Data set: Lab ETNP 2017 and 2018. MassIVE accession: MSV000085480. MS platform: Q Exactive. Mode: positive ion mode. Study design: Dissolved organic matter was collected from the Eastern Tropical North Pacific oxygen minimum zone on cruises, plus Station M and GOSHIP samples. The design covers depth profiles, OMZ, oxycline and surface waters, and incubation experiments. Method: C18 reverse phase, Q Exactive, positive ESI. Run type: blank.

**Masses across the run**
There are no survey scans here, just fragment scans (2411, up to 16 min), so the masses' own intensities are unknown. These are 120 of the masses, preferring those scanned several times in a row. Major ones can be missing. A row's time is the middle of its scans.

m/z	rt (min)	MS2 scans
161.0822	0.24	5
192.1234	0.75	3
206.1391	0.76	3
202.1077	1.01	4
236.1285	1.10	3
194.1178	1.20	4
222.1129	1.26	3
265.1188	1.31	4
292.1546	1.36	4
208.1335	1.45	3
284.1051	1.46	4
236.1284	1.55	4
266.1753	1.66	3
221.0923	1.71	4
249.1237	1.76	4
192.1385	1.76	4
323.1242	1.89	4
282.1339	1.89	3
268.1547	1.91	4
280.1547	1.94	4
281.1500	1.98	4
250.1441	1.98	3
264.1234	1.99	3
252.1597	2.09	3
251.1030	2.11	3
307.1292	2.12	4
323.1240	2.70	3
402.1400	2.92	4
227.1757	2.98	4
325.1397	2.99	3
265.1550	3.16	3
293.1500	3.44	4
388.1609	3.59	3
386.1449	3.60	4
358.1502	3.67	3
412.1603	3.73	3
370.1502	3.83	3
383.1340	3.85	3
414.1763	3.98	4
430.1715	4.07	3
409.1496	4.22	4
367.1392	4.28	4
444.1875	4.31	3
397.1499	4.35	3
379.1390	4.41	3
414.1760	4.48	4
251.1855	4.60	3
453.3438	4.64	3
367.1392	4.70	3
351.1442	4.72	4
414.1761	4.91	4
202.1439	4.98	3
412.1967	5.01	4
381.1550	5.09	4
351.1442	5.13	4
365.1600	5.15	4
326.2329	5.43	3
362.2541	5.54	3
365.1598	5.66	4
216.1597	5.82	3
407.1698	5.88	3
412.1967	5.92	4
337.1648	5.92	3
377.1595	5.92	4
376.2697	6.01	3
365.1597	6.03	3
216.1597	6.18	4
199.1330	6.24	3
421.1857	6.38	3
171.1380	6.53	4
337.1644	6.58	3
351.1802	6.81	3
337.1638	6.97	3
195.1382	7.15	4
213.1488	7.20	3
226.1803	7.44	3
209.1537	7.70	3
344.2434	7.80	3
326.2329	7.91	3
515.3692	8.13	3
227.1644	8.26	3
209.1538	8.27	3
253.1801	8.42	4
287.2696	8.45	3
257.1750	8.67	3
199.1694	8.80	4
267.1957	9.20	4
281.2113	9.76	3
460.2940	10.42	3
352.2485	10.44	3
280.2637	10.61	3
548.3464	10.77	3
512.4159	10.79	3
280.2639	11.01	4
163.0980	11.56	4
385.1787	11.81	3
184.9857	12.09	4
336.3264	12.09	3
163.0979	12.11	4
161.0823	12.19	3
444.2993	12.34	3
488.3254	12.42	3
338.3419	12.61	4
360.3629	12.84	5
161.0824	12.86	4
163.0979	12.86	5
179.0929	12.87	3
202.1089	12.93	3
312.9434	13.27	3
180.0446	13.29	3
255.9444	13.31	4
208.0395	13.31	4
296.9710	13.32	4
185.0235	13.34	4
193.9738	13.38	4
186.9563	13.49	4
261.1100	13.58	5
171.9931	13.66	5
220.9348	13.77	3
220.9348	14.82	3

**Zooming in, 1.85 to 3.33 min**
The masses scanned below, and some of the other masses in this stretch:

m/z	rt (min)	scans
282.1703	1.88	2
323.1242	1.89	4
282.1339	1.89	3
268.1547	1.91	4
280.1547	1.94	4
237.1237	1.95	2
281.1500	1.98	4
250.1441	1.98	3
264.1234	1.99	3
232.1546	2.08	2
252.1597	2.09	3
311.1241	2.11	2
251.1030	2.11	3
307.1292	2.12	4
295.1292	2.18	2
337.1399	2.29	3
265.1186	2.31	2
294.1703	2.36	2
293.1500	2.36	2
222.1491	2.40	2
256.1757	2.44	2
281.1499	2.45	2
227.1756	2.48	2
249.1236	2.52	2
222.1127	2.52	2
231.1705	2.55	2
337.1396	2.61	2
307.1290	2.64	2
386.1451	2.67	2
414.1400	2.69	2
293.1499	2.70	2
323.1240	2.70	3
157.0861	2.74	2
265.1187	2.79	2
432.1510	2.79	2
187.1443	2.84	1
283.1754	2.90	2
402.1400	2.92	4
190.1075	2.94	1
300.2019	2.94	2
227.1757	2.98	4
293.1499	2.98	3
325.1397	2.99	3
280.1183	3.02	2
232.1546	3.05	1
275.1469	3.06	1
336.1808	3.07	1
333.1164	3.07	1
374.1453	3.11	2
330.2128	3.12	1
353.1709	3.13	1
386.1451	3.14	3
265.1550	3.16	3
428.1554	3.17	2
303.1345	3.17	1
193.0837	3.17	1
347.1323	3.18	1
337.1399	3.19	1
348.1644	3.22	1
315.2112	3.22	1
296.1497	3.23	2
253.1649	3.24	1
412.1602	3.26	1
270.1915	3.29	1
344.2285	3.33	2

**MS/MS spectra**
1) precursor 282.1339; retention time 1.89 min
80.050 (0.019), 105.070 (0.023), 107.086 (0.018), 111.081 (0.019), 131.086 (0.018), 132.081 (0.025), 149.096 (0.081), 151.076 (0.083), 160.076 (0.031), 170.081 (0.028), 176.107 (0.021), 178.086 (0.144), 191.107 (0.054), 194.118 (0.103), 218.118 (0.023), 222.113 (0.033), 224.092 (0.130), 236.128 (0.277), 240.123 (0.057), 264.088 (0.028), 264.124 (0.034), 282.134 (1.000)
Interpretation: Likely formula C14H19NO5 ([M+H]+, ion C14H20NO5+). Confidence 0.96. Class: Carboxylic acids and derivatives.
Possible structures for C14H19NO5 [M+H]+ (probability):
  0.22 CC(=O)C=CC=C(C)C1CNC(C(=O)O)C1CC(=O)O (in silico)
  0.78 other
Annotated peaks:
  80.050 C5H6N+
  105.070 C8H9+ (C6H11NO5 lost)
  107.086 C8H11+ (C6H9NO5 lost)
  111.081 C7H11O+ (C7H9NO4 lost)
  131.086 C10H11+ (C4H9NO5 lost)
  132.081 C9H10N+ (C5H10O5 lost)
  149.096 C10H13O+ (C4H7NO4 lost)
  151.076 C9H11O2+ (C5H9NO3 lost)
  160.076 C10H10NO+ (C4H10O4 lost)
  170.081 C8H12NO3+ (C6H8O2 lost)
  176.107 C11H14NO+ (C3H6O4 lost)
  178.086 C10H12NO2+ (C4H8O3 lost)
  191.107 C12H15O2+ (C2H5NO3 lost)
  194.118 C11H16NO2+ (C3H4O3 lost)
  218.118 C13H16NO2+ (CH2O2 + H2O lost)
  222.113 C12H16NO3+ (C2H4O2 lost)
  224.092 C11H14NO4+ (C3H6O lost)
  236.128 C13H18NO3+ (CH2O2 lost)
  240.123 C12H18NO4+ (C2H2O lost)
  264.124 C14H18NO4+ (H2O lost)
  282.134 precursor

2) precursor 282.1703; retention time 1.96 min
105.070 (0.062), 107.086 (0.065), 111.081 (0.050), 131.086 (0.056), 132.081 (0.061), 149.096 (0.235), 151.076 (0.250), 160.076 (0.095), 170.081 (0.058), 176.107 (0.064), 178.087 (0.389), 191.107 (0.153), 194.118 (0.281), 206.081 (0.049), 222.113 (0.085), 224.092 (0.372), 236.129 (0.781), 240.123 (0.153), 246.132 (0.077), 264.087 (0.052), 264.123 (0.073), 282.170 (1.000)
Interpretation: Composition C15H24NO4+; not identified further. Confidence 1.00.
Annotated peaks:
  105.070 C8H9+ (C7H15NO4 lost)
  107.086 C8H11+ (C7H13NO4 lost)
  111.081 C7H11O+ (C8H13NO3 lost)
  131.086 C10H11+ (C5H13NO4 lost)
  132.081 C9H10N+ (C6H14O4 lost)
  149.096 C10H13O+ (C5H11NO3 lost)
  151.076 C9H11O2+ (C6H13NO2 lost)
  170.081 C8H12NO3+ (C7H12O lost)
  176.107 C11H14NO+ (C4H10O3 lost)
  178.087 C10H12NO2+ (C5H12O2 lost)
  191.107 C12H15O2+ (C3H9NO2 lost)
  194.118 C11H16NO2+ (C4H8O2 lost)
  222.113 C12H16NO3+ (C3H8O lost)
  224.092 C11H14NO4+ (C4H10 lost)
  236.129 C13H18NO3+ (C2H6O lost)
  240.123 C12H18NO4+ (C3H6 lost)
  282.170 precursor

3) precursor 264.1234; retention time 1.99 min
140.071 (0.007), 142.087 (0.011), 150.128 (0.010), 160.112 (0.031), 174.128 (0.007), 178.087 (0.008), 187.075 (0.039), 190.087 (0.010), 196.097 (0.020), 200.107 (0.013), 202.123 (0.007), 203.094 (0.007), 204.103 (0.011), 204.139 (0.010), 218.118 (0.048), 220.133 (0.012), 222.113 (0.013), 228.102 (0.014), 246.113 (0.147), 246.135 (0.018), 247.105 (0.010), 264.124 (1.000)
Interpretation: Likely formula C14H17NO4 ([M+H]+, ion C14H18NO4+). Confidence 0.85.
Annotated peaks:
  140.071 C7H10NO2+ (C7H8O2 lost)
  142.087 C7H12NO2+ (C7H6O2 lost)
  150.128 C10H16N+ (C4H2O4 lost)
  160.112 C11H14N+ (C3H4O4 lost)
  174.128 C12H16N+ (C2H2O4 lost)
  178.087 C10H12NO2+ (C4H6O2 lost)
  187.075 C12H11O2+ (C2H7NO2 lost)
  190.087 C11H12NO2+ (C3H6O2 lost)
  196.097 C10H14NO3+ (C4H4O lost)
  200.107 C13H14NO+ (CH2O2 + H2O lost)
  202.123 C13H16NO+ (CH2O3 lost)
  204.103 C12H14NO2+ (C2H4O2 lost)
  218.118 C13H16NO2+ (CH2O2 lost)
  220.133 C13H18NO2+ (CO2 lost)
  222.113 C12H16NO3+ (C2H2O lost)
  228.102 C14H14NO2+ (2 H2O lost)
  246.113 C14H16NO3+ (H2O lost)
  264.124 precursor

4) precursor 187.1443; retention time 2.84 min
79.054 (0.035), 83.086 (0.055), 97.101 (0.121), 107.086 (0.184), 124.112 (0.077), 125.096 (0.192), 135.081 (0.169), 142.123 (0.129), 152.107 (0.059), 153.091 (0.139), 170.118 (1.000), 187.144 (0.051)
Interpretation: Composition C9H19N2O2+; not identified further. Confidence 1.00.
Possible structures for C9H18N2O2 [M+H]+ (probability):
  0.37 nonanediamide, NC(=O)CCCCCCCC(N)=O
  0.63 other
Annotated peaks:
  83.086 C6H11+ (C3H8N2O2 lost)
  97.101 C7H13+ (C2H6N2O2 lost)
  107.086 C8H11+
  124.112 C8H14N+ (CH5NO2 lost)
  125.096 C8H13O+ (CH6N2O lost)
  142.123 C8H16NO+ (CH3NO lost)
  152.107 C9H14NO+ (H2O + NH3 lost)
  170.118 C9H16NO2+ (NH3 lost)
  187.144 precursor

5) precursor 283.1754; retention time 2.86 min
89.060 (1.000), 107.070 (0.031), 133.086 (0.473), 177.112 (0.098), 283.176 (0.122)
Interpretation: Hexaethylene glycol, C12H26O7, [M+H]+, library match (level 2). SMILES OCCOCCOCCOCCOCCOCCO.
Annotated peaks:
  89.060 C4H9O2+ (C8H18O5 lost)
  133.086 C6H13O3+ (C6H14O4 lost)
  177.112 C8H17O4+ (C4H10O3 lost)
  283.176 precursor

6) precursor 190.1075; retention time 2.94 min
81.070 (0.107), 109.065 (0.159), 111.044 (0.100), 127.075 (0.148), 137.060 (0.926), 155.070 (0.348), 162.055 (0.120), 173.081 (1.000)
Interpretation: Composition C8H16NO4+; not identified further. Confidence 1.00.
Annotated peaks:
  81.070 C6H9+ (C2H7NO4 lost)
  109.065 C7H9O+
  111.044 C6H7O2+
  127.075 C7H11O2+ (CH5NO2 lost)
  137.060 C8H9O2+ (2 H2O + NH3 lost)
  155.070 C8H11O3+ (H2O + NH3 lost)
  173.081 C8H13O4+ (NH3 lost)

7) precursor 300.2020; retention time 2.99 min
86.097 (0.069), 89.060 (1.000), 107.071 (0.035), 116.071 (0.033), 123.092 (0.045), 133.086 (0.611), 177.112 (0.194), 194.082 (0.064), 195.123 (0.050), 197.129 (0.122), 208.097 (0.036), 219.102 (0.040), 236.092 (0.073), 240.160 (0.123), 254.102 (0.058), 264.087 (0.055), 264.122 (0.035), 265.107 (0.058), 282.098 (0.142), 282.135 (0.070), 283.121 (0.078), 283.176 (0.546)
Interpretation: Elutes with scan 5, and together they fit one molecule, C12H26O7, as [M+H]+ there and [M+NH4]+ here. That would make the ion C12H30NO7+.
Annotated peaks:
  89.060 C4H9O2+
  133.086 C6H13O3+
  195.123 C8H19O5+ (C4H11NO2 lost)
  283.176 C12H27O7+ (NH3 lost)

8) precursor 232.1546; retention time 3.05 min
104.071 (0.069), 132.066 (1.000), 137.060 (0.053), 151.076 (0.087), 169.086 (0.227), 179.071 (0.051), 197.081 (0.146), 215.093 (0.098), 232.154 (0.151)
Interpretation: Best ion formula, uncertain: C11H22NO4+. Confidence 0.64.
Annotated peaks:
  104.071 C4H10NO2+ (C7H12O2 lost)
  132.066 C5H10NO3+ (C6H12O lost)
  137.060 C8H9O2+
  151.076 C9H11O2+
  169.086 C9H13O3+
  232.154 precursor

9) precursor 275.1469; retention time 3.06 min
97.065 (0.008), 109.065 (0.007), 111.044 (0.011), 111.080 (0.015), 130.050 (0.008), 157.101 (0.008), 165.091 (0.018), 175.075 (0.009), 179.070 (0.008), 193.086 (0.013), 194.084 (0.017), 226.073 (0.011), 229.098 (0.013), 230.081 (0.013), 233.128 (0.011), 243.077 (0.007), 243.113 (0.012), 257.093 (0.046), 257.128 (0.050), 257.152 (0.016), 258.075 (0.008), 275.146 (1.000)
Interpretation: Composition C11H24NaO6+; not identified further. This ion alone may not settle the call.

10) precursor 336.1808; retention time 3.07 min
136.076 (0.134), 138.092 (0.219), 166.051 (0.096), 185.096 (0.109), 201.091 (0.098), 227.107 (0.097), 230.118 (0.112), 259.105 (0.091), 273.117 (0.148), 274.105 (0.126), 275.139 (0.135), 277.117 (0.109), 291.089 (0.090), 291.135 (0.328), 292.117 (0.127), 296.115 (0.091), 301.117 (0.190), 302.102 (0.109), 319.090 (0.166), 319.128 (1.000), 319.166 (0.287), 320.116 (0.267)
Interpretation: Composition C18H26NO5+; not identified further. This scan alone may not settle the call. Some main peaks are unassigned, so the spectrum may be mixed.

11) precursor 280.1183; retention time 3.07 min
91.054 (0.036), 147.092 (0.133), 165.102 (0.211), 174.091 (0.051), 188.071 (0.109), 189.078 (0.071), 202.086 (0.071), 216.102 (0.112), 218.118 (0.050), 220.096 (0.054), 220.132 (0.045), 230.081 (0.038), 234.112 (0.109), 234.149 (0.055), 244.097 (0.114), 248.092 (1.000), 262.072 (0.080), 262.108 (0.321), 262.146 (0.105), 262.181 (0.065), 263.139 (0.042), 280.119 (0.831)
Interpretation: Reads as calcium adduct ion (CaC11H23NO3Na+). Confidence 0.51.

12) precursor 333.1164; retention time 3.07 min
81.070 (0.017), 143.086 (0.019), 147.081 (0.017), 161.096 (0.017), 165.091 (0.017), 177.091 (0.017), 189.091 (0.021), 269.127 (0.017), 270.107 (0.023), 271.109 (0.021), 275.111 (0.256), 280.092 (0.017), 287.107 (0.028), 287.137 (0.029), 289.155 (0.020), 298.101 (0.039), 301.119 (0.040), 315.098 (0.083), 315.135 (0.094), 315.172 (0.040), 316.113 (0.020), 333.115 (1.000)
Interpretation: Reads as calcium adduct ion (CaC12H25N2O4S+). Confidence 0.50.

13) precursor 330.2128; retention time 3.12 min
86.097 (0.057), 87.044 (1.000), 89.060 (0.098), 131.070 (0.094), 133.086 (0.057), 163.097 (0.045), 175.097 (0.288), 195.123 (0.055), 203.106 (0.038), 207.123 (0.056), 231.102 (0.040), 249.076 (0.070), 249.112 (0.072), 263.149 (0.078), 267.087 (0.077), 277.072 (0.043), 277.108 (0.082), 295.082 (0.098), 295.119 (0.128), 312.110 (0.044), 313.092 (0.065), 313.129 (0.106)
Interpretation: Likely formula C13H28O8 ([M+NH4]+, ion C13H32NO8+). Confidence 0.90.
Annotated peaks:
  87.044 C4H7O2+
  89.060 C4H9O2+
  131.070 C6H11O3+
  133.086 C6H13O3+
  163.097 C7H15O4+
  175.097 C8H15O4+
  195.123 C8H19O5+ (C5H13NO3 lost)
  263.149 C12H23O6+

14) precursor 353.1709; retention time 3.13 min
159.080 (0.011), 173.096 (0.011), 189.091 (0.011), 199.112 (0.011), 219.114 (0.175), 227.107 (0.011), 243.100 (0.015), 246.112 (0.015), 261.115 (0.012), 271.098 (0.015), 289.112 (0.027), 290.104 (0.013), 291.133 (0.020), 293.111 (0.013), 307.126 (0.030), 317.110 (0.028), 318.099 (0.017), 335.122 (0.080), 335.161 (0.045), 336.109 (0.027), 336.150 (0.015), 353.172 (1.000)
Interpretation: Best ion formula, uncertain: C17H25N2O6+. This scan alone may not settle the call. Confidence 0.86.
Possible structures for C17H24N2O6 [M+H]+ (probability):
  0.16 CCn1c(=O)c(=O)n(CC(O)C(O)C(O)CO)c2cc(C)c(C)cc21
  0.05 COC(=O)CCN(CCOC(C)=O)c1cc(NC(C)=O)ccc1OC
  0.79 other
Annotated peaks:
  159.080 C11H11O+ (C6H14N2O5 lost)
  173.096 C12H13O+ (C5H12N2O5 lost)
  189.091 C12H13O2+ (C5H12N2O4 lost)
  199.112 C14H15O+ (C3H10N2O5 lost)
  219.114 C12H15N2O2+ (C5H10O4 lost)
  227.107 C15H15O2+
  246.112 C14H16NO3+ (C3H9NO3 lost)
  271.098 C16H15O4+
  290.104 C15H16NO5+
  335.161 C17H23N2O5+ (H2O lost)
  353.172 precursor

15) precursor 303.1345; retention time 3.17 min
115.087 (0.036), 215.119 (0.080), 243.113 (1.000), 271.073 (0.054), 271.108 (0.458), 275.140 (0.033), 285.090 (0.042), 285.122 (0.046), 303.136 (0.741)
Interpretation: Composition C16H19N2O4+; not identified further. Confidence 0.99.
Annotated peaks:
  215.119 C13H15N2O+ (C3H4O3 lost)
  243.113 C14H15N2O2+ (C2H4O2 lost)
  271.108 C15H15N2O3+ (CH4O lost)
  303.136 precursor

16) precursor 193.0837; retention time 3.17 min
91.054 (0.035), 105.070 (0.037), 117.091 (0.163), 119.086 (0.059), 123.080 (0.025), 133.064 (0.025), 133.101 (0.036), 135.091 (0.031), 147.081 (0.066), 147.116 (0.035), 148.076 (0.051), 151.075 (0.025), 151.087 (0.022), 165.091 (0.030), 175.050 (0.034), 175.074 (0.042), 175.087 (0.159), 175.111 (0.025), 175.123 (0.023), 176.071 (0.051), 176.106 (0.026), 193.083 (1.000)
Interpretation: Best ion formula, uncertain: C9H14NaO3+.

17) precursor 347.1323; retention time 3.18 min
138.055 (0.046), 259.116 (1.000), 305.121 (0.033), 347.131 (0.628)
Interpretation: Tentative formulas, best first: C13H24NaO9+, score 0.08. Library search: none.

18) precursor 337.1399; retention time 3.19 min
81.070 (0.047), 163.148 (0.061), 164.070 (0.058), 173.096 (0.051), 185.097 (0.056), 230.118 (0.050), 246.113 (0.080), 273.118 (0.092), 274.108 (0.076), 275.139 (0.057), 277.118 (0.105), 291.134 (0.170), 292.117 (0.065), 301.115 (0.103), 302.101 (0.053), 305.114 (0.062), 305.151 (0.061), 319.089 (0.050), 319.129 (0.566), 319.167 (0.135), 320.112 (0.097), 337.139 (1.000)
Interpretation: Likely formula C16H20N2O6 ([M+H]+, ion C16H21N2O6+). This scan alone may not settle the call. Confidence 0.72.
Annotated peaks:
  81.070 C6H9+
  163.148 C12H19+ (C4H2N2O6 lost)
  164.070 C9H10NO2+ (C7H11NO4 lost)
  173.096 C12H13O+ (C4H8N2O5 lost)
  185.097 C13H13O+ (C3H8N2O5 lost)
  230.118 C14H16NO2+ (C2H5NO4 lost)
  246.113 C14H16NO3+ (C2H5NO3 lost)
  274.108 C15H16NO4+ (CH5NO2 lost)
  275.139 C15H19N2O3+ (CH2O3 lost)
  277.118 C14H17N2O4+ (C2H4O2 lost)
  291.134 C15H19N2O4+ (CH2O2 lost)
  305.114 C15H17N2O5+ (CH4O lost)
  319.129 C16H19N2O5+ (H2O lost)
  337.139 precursor

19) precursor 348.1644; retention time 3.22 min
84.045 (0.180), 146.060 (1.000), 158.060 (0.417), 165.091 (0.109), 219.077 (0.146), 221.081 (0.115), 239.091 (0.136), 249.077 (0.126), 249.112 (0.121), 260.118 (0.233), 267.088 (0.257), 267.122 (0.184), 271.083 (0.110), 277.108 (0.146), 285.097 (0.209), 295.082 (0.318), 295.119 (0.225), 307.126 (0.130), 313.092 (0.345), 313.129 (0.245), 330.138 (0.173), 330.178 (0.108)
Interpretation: Neutral losses: H2O + NH3 to 313.129. Fragments with one fitting formula: 165.091 C10H13O2+, 84.045 C4H6NO+. Possible markers: 84.045 (glutamate or glutamine fragment). Formula: undetermined. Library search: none.

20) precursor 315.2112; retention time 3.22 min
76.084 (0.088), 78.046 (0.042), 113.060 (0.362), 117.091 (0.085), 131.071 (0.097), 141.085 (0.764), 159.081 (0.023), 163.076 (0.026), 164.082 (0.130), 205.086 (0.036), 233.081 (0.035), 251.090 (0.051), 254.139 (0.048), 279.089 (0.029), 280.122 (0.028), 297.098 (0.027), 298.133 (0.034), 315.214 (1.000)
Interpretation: Fragments with one fitting formula: 117.091 C6H13O2+, 113.060 C6H9O2+. Formula: undetermined. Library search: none.

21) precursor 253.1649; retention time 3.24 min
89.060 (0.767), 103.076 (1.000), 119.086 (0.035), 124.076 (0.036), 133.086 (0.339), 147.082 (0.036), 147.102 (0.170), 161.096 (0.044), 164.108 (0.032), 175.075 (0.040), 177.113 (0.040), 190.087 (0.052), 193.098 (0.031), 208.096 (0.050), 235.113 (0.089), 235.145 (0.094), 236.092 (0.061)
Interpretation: Tentative formulas, best first: C11H25O6+, score 0.82. The first would be C11H24O6 as [M+H]+. If C11H25O6+: fragment formulas: 177.113 C8H17O4+, 147.102 C7H15O3+, 133.086 C6H13O3+, 103.076 C5H11O2+, 89.060 C4H9O2+. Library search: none.

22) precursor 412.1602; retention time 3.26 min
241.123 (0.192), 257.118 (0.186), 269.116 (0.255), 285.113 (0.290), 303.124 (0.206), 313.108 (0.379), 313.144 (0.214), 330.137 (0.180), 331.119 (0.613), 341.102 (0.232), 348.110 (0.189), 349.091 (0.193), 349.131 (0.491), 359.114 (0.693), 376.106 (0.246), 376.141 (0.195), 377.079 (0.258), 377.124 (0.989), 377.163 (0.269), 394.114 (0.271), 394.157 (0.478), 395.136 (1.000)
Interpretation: Likely formula C19H22O9 ([M+NH4]+, ion C19H26NO9+).

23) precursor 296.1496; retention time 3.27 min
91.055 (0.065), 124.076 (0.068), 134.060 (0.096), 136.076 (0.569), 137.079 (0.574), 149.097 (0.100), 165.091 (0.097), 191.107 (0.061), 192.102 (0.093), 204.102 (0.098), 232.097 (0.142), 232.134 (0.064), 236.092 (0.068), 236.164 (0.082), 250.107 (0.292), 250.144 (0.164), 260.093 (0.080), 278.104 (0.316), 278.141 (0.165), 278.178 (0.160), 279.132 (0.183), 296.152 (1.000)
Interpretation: Likely formula C15H21NO5 ([M+H]+, ion C15H22NO5+). Confidence 0.84.
Annotated peaks:
  91.055 C7H7+
  124.076 C7H10NO+ (C8H12O4 lost)
  134.060 C8H8NO+ (C7H14O4 lost)
  136.076 C8H10NO+ (C7H12O4 lost)
  149.097 C10H13O+ (C5H9NO4 lost)
  165.091 C10H13O2+ (C5H9NO3 lost)
  191.107 C12H15O2+ (C3H7NO3 lost)
  192.102 C11H14NO2+ (C4H8O3 lost)
  204.102 C12H14NO2+ (C3H8O3 lost)
  232.097 C13H14NO3+
  232.134 C14H18NO2+ (CH2O2 + H2O lost)
  236.092 C12H14NO4+ (C3H8O lost)
  250.107 C13H16NO4+ (C2H6O lost)
  250.144 C14H20NO3+ (CH2O2 lost)
  296.152 precursor

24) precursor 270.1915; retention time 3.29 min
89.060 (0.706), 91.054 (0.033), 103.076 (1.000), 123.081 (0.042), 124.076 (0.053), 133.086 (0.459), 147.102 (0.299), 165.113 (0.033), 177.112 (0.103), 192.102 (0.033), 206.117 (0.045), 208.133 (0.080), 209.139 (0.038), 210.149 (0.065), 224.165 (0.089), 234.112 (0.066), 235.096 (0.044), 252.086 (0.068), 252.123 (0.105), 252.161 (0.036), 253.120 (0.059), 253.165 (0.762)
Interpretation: Best structure, with high confidence: 2,5,8,11,14-Pentaoxahexadecan-16-ol, COCCOCCOCCOCCOCCO (C11H24O6, [M+NH4]+). Confidence 0.92. Class: Organooxygen compounds.
Possible structures for C11H24O6 [M+NH4]+ (probability):
  0.92 2,5,8,11,14-Pentaoxahexadecan-16-ol, COCCOCCOCCOCCOCCO
  0.08 other
Annotated peaks:
  89.060 C4H9O2+
  103.076 C5H11O2+
  123.081 C8H11O+
  133.086 C6H13O3+
  147.102 C7H15O3+
  177.112 C8H17O4+
  253.165 C11H25O6+ (NH3 lost)

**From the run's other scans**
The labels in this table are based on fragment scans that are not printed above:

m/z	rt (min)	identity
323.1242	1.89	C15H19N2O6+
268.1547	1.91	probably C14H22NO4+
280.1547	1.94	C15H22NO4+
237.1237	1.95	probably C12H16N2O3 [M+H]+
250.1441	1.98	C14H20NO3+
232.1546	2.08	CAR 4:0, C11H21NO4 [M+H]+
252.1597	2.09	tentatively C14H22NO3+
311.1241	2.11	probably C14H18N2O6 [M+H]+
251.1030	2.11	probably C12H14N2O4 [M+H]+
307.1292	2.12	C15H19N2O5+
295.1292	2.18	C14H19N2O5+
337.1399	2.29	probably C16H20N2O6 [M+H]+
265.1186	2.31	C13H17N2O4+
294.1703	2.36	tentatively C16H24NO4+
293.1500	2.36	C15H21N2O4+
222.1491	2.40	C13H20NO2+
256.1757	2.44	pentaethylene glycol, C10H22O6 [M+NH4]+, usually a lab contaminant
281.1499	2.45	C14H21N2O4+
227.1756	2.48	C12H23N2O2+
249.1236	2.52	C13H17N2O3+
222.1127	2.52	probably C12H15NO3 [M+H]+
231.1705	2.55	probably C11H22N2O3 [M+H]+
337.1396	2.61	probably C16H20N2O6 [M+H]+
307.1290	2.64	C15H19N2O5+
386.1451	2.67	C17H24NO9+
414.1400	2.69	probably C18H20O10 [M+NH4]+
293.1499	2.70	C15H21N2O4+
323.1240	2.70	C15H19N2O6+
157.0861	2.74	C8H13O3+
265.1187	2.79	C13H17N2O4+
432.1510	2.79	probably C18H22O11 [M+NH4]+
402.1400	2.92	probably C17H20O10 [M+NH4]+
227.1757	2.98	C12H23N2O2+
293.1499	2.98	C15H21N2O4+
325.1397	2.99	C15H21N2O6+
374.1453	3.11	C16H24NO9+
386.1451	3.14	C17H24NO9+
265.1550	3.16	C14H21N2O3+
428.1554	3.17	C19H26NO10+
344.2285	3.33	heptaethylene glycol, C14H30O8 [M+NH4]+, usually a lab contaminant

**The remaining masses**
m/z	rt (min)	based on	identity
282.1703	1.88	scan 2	C15H24NO4+
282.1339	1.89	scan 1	probably C14H19NO5 [M+H]+
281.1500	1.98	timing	probably [M+NH4]+ of the molecule that gives 264.1234 (C14H17NO4)
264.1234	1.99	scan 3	probably C14H17NO4 [M+H]+
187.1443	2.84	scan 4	C9H19N2O2+
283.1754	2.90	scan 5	putatively Hexaethylene glycol, C12H26O7 [M+H]+, usually a lab contaminant
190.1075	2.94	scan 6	C8H16NO4+
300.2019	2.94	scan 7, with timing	probably [M+NH4]+ of the molecule that gives 283.1754 (putatively Hexaethylene glycol), usually a lab contaminant
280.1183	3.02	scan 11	probably a calcium adduct ion
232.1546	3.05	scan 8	tentatively C11H22NO4+
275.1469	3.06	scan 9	probably C11H24NaO6+
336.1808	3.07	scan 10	probably C18H26NO5+ (the spectrum may be mixed)
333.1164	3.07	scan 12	probably a calcium adduct ion
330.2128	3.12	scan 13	probably C13H28O8 [M+NH4]+
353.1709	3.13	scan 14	tentatively C17H25N2O6+
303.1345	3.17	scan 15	C16H19N2O4+
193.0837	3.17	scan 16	tentatively C9H14NaO3+
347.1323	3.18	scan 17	unknown
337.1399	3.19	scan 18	probably C16H20N2O6 [M+H]+
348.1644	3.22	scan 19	unknown
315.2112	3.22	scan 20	unknown
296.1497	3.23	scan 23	probably C15H21NO5 [M+H]+
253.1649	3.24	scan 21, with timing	probably [M+H]+ of the molecule that gives 270.1915 (2,5,8,11,14-Pentaoxahexadecan-16-ol), usually a lab contaminant
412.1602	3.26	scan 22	probably C19H22O9 [M+NH4]+
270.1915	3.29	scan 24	2,5,8,11,14-Pentaoxahexadecan-16-ol, C11H24O6 [M+NH4]+, usually a lab contaminant

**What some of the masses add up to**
- At 1.99 min, 2 masses probably come from one molecule, C14H17NO4: 264.1234 [M+H]+ and 281.1500 [M+NH4]+.
- At 2.90 min, 2 masses probably come from one molecule, putatively Hexaethylene glycol (C12H26O7), usually a lab contaminant: 283.1754 [M+H]+ and 300.2019 [M+NH4]+.
- At 3.29 min, 2 masses probably come from one molecule, 2,5,8,11,14-Pentaoxahexadecan-16-ol (C11H24O6), usually a lab contaminant: 270.1915 [M+NH4]+ and 253.1649 [M+H]+.